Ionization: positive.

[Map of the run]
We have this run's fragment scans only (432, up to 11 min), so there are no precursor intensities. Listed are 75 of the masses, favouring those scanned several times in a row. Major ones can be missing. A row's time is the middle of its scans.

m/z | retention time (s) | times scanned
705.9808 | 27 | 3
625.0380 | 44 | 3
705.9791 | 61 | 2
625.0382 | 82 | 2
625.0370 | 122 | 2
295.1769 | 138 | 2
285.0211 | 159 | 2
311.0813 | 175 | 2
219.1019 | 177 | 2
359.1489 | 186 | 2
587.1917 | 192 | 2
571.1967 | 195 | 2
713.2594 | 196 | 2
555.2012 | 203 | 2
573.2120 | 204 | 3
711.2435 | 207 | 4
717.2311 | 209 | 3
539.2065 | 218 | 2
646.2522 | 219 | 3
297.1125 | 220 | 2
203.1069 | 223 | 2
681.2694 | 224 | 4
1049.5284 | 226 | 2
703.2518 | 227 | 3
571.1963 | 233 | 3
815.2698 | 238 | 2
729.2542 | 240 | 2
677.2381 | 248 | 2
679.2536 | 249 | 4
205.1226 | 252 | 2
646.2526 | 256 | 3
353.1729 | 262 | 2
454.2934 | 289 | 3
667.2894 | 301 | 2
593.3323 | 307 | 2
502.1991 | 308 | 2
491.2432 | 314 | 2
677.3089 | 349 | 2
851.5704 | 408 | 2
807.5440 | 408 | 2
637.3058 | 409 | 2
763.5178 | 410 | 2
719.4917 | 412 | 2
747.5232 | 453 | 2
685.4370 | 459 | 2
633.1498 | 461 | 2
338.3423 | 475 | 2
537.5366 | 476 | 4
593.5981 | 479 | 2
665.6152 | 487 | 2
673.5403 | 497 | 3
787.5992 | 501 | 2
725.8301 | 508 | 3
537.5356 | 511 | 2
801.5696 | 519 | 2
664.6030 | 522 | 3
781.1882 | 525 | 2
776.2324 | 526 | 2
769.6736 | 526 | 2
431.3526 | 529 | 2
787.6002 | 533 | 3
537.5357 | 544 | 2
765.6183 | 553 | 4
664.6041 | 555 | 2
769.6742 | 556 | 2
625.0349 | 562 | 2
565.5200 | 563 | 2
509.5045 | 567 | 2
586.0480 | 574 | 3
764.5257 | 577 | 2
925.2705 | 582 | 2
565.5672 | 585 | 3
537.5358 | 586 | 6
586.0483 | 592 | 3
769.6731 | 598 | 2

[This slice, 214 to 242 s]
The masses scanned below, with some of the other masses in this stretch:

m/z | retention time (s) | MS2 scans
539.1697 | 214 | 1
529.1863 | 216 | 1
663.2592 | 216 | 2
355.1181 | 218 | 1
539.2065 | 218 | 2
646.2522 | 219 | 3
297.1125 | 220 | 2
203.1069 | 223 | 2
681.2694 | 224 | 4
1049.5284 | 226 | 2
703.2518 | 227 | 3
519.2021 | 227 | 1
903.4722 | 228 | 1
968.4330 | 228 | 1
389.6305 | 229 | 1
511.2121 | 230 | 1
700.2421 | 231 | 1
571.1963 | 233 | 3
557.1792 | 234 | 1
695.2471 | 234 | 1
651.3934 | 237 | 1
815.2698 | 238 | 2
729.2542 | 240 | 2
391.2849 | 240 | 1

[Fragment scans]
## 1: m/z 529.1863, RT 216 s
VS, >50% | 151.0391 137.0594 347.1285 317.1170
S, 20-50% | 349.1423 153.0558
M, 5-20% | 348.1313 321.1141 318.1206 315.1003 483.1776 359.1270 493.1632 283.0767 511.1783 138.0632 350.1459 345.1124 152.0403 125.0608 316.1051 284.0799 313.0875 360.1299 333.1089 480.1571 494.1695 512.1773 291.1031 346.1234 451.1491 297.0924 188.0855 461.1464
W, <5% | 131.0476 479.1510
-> Tentative composition C31H29O8+. Confidence 0.79.
Peak formulas, by exact mass: 479.1510: C30H23O6+ | 347.1285: C22H19O4+ loss of C9H10O4 | 345.1124: C22H17O4+ loss of C9H12O4 | 317.1170: C21H17O3+ | 297.0924: C21H13O2+ | 283.0767: C20H11O2+ | 153.0558: C8H9O3+ | 151.0391: C8H7O3+ | 137.0594: C8H9O2+ | 125.0608: C7H9O2+

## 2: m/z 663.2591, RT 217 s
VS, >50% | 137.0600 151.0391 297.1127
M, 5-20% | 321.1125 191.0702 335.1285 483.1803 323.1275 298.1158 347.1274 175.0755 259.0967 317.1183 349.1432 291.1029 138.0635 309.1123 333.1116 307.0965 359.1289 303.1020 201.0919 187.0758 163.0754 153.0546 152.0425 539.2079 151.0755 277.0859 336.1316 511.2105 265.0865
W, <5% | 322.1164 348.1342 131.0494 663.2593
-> Tentative composition C40H39O9+. Confidence 0.59.
Peak formulas, by exact mass: 663.2593: precursor | 539.2079: C33H31O7+ loss of C7H8O2 | 483.1803: C30H27O6+ loss of C10H12O3 | 359.1289: C23H19O4+ | 349.1432: C22H21O4+ | 347.1274: C22H19O4+ | 335.1285: C21H19O4+ | 333.1116: C21H17O4+ | 323.1275: C20H19O4+ | 321.1125: C20H17O4+ | 317.1183: C21H17O3+ | 309.1123: C19H17O4+ | 307.0965: C19H15O4+ | 303.1020: C20H15O3+ | 297.1127: C18H17O4+ | 291.1029: C19H15O3+ | 277.0859: C18H13O3+ | 265.0865: C17H13O3+ | 259.0967: C15H15O4+ | 201.0919: C13H13O2+ | 191.0702: C11H11O3+ | 187.0758: C12H11O2+ | 175.0755: C11H11O2+ | 163.0754: C10H11O2+ | 153.0546: C8H9O3+ | 151.0755: C9H11O2+ | 151.0391: C8H7O3+ | 137.0600: C8H9O2+ | 131.0494: C9H7O+

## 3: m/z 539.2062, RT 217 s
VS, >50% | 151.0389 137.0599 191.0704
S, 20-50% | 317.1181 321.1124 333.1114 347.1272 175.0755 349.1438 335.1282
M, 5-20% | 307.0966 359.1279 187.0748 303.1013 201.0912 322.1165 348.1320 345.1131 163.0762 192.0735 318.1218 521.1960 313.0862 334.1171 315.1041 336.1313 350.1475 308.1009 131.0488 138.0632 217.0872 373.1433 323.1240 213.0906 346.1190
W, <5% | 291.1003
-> Low-mass fragments fit 137.0599 C8H9O2+, 131.0488 C9H7O+. Tentative formulas, best first: C28H32ClN4O5+, score 0.08. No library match.

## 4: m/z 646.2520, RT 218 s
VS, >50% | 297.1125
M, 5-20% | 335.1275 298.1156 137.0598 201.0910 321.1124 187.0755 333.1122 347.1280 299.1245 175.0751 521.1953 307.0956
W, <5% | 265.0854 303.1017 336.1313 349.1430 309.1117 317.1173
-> No confident formula. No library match.

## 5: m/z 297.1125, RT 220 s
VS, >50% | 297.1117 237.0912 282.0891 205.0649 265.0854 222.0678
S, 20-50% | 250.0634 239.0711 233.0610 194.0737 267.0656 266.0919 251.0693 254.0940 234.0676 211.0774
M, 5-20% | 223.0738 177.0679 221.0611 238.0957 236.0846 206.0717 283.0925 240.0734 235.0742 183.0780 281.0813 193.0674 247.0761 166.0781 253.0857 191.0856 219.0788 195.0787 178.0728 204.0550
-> Likely formula C18H16O4 ([M+H]+, ion C18H17O4+). Confidence 0.78.
Candidates for C18H16O4 [M+H]+, with the chance of each: 5-(4-hydroxy-3-methoxyphenyl)-3-methoxynaphthalen-2-ol, COc1cc(-c2cccc3cc(O)c(OC)cc23)ccc1O: 37% | Dehydroxymethylailanthoidol, C=Cc1cc(OC)c2oc(-c3ccc(O)c(OC)c3)cc2c1: 11% | 8-(4-hydroxy-3-methoxyphenyl)-3-methoxynaphthalen-2-ol, COc1cc(-c2cccc3cc(OC)c(O)cc23)ccc1O: 9% | COc1ccc(C=Cc2cc(OC)c3ccoc3c2)cc1O: 5% | COc1ccc(C=Cc2cc(OC)c3occc3c2)cc1O: 5% | not listed: 33%
Peak formulas, by exact mass: 297.1117: precursor | 282.0891: C17H14O4+• | 281.0813: C17H13O4+ loss of CH4 | 267.0656: C16H11O4+ loss of C2H6 | 265.0854: C17H13O3+ loss of CH4O | 254.0940: C16H14O3+• | 253.0857: C16H13O3+ loss of C2H4O | 250.0634: C16H10O3+• | 247.0761: C17H11O2+ | 239.0711: C15H11O3+ loss of C3H6O | 237.0912: C16H13O2+ loss of C2H4O2 | 234.0676: C16H10O2+• | 233.0610: C16H9O2+ | 222.0678: C15H10O2+• | 205.0649: C15H9O+ loss of C3H8O3 | 194.0737: C14H10O+• | 191.0856: C15H11+ loss of C3H6O4

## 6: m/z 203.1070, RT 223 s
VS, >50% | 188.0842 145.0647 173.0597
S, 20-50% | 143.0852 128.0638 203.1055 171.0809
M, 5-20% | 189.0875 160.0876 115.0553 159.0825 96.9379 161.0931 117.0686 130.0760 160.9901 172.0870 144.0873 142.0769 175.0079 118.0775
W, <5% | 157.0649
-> Ion formula C13H15O2+; adduct and structure open. Another ion of the same compound would help confirm this. Confidence 0.98.
Peak formulas, by exact mass: 203.1055: precursor | 188.0842: C12H12O2+• | 173.0597: C11H9O2+ loss of C2H6 | 171.0809: C12H11O+ loss of CH4O | 160.0876: C11H12O+• | 157.0649: C11H9O+ loss of C2H6O | 145.0647: C10H9O+ loss of C3H6O | 143.0852: C11H11+ loss of C2H4O2 | 115.0553: C9H7+ loss of C4H8O2

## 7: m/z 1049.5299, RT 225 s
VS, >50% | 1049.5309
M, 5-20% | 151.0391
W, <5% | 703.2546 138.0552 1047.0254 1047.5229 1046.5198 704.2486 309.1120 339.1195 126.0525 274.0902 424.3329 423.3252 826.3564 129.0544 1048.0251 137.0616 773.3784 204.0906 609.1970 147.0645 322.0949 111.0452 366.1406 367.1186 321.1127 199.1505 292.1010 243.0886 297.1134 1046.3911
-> Ion formula C52H82NaO20+; adduct and structure open. Another ion of the same compound would help confirm this.

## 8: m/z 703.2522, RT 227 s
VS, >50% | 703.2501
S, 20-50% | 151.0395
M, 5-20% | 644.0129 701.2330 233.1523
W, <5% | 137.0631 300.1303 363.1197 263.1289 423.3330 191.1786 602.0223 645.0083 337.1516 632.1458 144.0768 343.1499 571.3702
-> Tentative composition C40H40NaO10+. This scan alone may not settle the call.

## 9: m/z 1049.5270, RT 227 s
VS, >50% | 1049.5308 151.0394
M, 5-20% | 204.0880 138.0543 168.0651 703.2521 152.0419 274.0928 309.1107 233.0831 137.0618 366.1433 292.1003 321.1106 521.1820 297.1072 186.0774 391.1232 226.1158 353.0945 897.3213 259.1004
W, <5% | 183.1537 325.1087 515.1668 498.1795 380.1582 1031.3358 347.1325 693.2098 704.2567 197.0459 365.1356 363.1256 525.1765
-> Likely formula C52H82O20 ([M+Na]+, ion C52H82NaO20+). Another ion of the same compound would help confirm this. Confidence 0.83.
Peak formulas, by exact mass: 1049.5308: precursor | 391.1232: C16H23O11+ | 365.1356: C20H22NaO5+ | 363.1256: C13H24NaO10+ | 347.1325: C13H24NaO9+ | 321.1106: C18H18NaO4+ | 309.1107: C17H18NaO4+ | 151.0394: C8H7O3+

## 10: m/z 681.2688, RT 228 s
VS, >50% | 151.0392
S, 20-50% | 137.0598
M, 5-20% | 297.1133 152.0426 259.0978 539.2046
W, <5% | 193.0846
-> Tentatively Ramonanin B, (rel)-, C=C1C(c2ccc(O)c(OC)c2)OC(c2ccc(O)c(OC)c2)C12CCC1=C(C2)C(c2ccc(O)c(OC)c2)OC1c1ccc(O)c(OC)c1 (C40H40O10, [M+H]+). Confidence 0.69.
Candidates for C40H40O10 [M+H]+, with the chance of each: Ramonanin B, (rel)-, C=C1C(c2ccc(O)c(OC)c2)OC(c2ccc(O)c(OC)c2)C12CCC1=C(C2)C(c2ccc(O)c(OC)c2)OC1c1ccc(O)c(OC)c1: 69% | not listed: 31%
Peak formulas, by exact mass: 297.1133: C18H17O4+ | 259.0978: C15H15O4+ | 151.0392: C8H7O3+ | 137.0598: C8H9O2+

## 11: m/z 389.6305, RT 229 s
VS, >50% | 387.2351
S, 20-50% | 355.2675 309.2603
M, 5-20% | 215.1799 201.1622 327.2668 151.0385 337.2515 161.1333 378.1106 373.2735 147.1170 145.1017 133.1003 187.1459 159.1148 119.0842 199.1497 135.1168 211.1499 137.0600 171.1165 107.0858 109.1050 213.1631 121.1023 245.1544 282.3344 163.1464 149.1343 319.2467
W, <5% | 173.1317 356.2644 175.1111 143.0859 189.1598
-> Low-mass fragments fit 147.1170 C11H15+, 145.1017 C11H13+, 137.0600 C8H9O2+, 135.1168 C10H15+, 107.0858 C8H11+. No confident formula. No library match.

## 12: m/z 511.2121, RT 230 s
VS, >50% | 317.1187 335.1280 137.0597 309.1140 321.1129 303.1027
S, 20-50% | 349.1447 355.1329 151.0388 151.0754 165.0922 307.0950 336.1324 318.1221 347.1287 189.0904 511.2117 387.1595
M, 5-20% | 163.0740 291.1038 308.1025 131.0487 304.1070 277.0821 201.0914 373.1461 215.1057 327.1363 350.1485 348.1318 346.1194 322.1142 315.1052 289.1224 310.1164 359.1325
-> Reads as calcium adduct ion (CaC18H39N4O8S+). Confidence 0.65.

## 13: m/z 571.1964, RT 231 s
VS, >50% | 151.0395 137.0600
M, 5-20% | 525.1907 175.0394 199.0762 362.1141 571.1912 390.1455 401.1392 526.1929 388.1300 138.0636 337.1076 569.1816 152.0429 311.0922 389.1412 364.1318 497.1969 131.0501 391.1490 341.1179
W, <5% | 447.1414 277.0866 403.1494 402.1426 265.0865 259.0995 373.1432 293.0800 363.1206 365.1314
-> Mass differences fit CH2O2 to 525.1907. Low-mass fragments fit 137.0600 C8H9O2+. Tentative formulas, best first: C28H32ClN4O7+, score 0.09. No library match.

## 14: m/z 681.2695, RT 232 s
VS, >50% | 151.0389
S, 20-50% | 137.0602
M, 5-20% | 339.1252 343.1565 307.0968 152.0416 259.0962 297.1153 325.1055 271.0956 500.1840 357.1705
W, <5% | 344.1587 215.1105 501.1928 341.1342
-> Tentatively Ramonanin B, (rel)-, C=C1C(c2ccc(O)c(OC)c2)OC(c2ccc(O)c(OC)c2)C12CCC1=C(C2)C(c2ccc(O)c(OC)c2)OC1c1ccc(O)c(OC)c1 (C40H40O10, [M+H]+). Confidence 0.63.
Candidates for C40H40O10 [M+H]+, with the chance of each: Ramonanin B, (rel)-, C=C1C(c2ccc(O)c(OC)c2)OC(c2ccc(O)c(OC)c2)C12CCC1=C(C2)C(c2ccc(O)c(OC)c2)OC1c1ccc(O)c(OC)c1: 63% | not listed: 37%
Peak formulas, by exact mass: 501.1928: C30H29O7+ loss of C10H12O3 | 357.1705: C21H25O5+ | 307.0968: C19H15O4+ | 259.0962: C15H15O4+ | 151.0389: C8H7O3+ | 137.0602: C8H9O2+

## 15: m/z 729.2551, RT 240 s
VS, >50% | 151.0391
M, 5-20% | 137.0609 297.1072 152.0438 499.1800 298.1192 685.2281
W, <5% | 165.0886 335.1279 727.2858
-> Likely formula C40H40O13 ([M+H]+, ion C40H41O13+). This scan alone may not settle the call. Confidence 0.81.
Peak formulas, by exact mass: 685.2281: C38H37O12+ loss of C2H4O | 335.1279: C21H19O4+ | 151.0391: C8H7O3+

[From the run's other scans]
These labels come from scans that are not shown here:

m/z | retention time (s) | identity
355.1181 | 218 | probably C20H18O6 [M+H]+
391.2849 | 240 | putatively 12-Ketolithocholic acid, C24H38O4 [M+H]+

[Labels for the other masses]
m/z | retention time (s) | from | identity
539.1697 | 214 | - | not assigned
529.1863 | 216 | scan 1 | tentatively C31H29O8+
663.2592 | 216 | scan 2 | tentatively C40H39O9+
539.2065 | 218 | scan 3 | not assigned
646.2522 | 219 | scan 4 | not assigned
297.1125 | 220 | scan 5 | probably C18H16O4 [M+H]+
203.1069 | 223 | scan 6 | probably C13H15O2+
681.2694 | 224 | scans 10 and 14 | tentatively Ramonanin B, (rel)-, C40H40O10 [M+H]+
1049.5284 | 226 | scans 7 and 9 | probably C52H82O20 [M+Na]+
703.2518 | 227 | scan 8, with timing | probably [M+Na]+ of the molecule that gives 681.2694 (tentatively Ramonanin B, (rel)-)
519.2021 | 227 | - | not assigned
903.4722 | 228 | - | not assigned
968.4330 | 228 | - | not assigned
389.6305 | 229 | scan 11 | not assigned
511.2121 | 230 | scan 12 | probably a calcium adduct ion
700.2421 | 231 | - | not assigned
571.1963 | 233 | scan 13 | not assigned
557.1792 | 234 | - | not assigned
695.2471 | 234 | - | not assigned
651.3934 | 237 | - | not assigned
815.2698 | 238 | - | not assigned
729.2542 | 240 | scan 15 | probably C40H40O13 [M+H]+

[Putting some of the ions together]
- At 224 s, 2 masses probably come from one molecule, tentatively Ramonanin B, (rel)- (C40H40O10): 681.2694 [M+H]+ and 703.2518 [M+Na]+.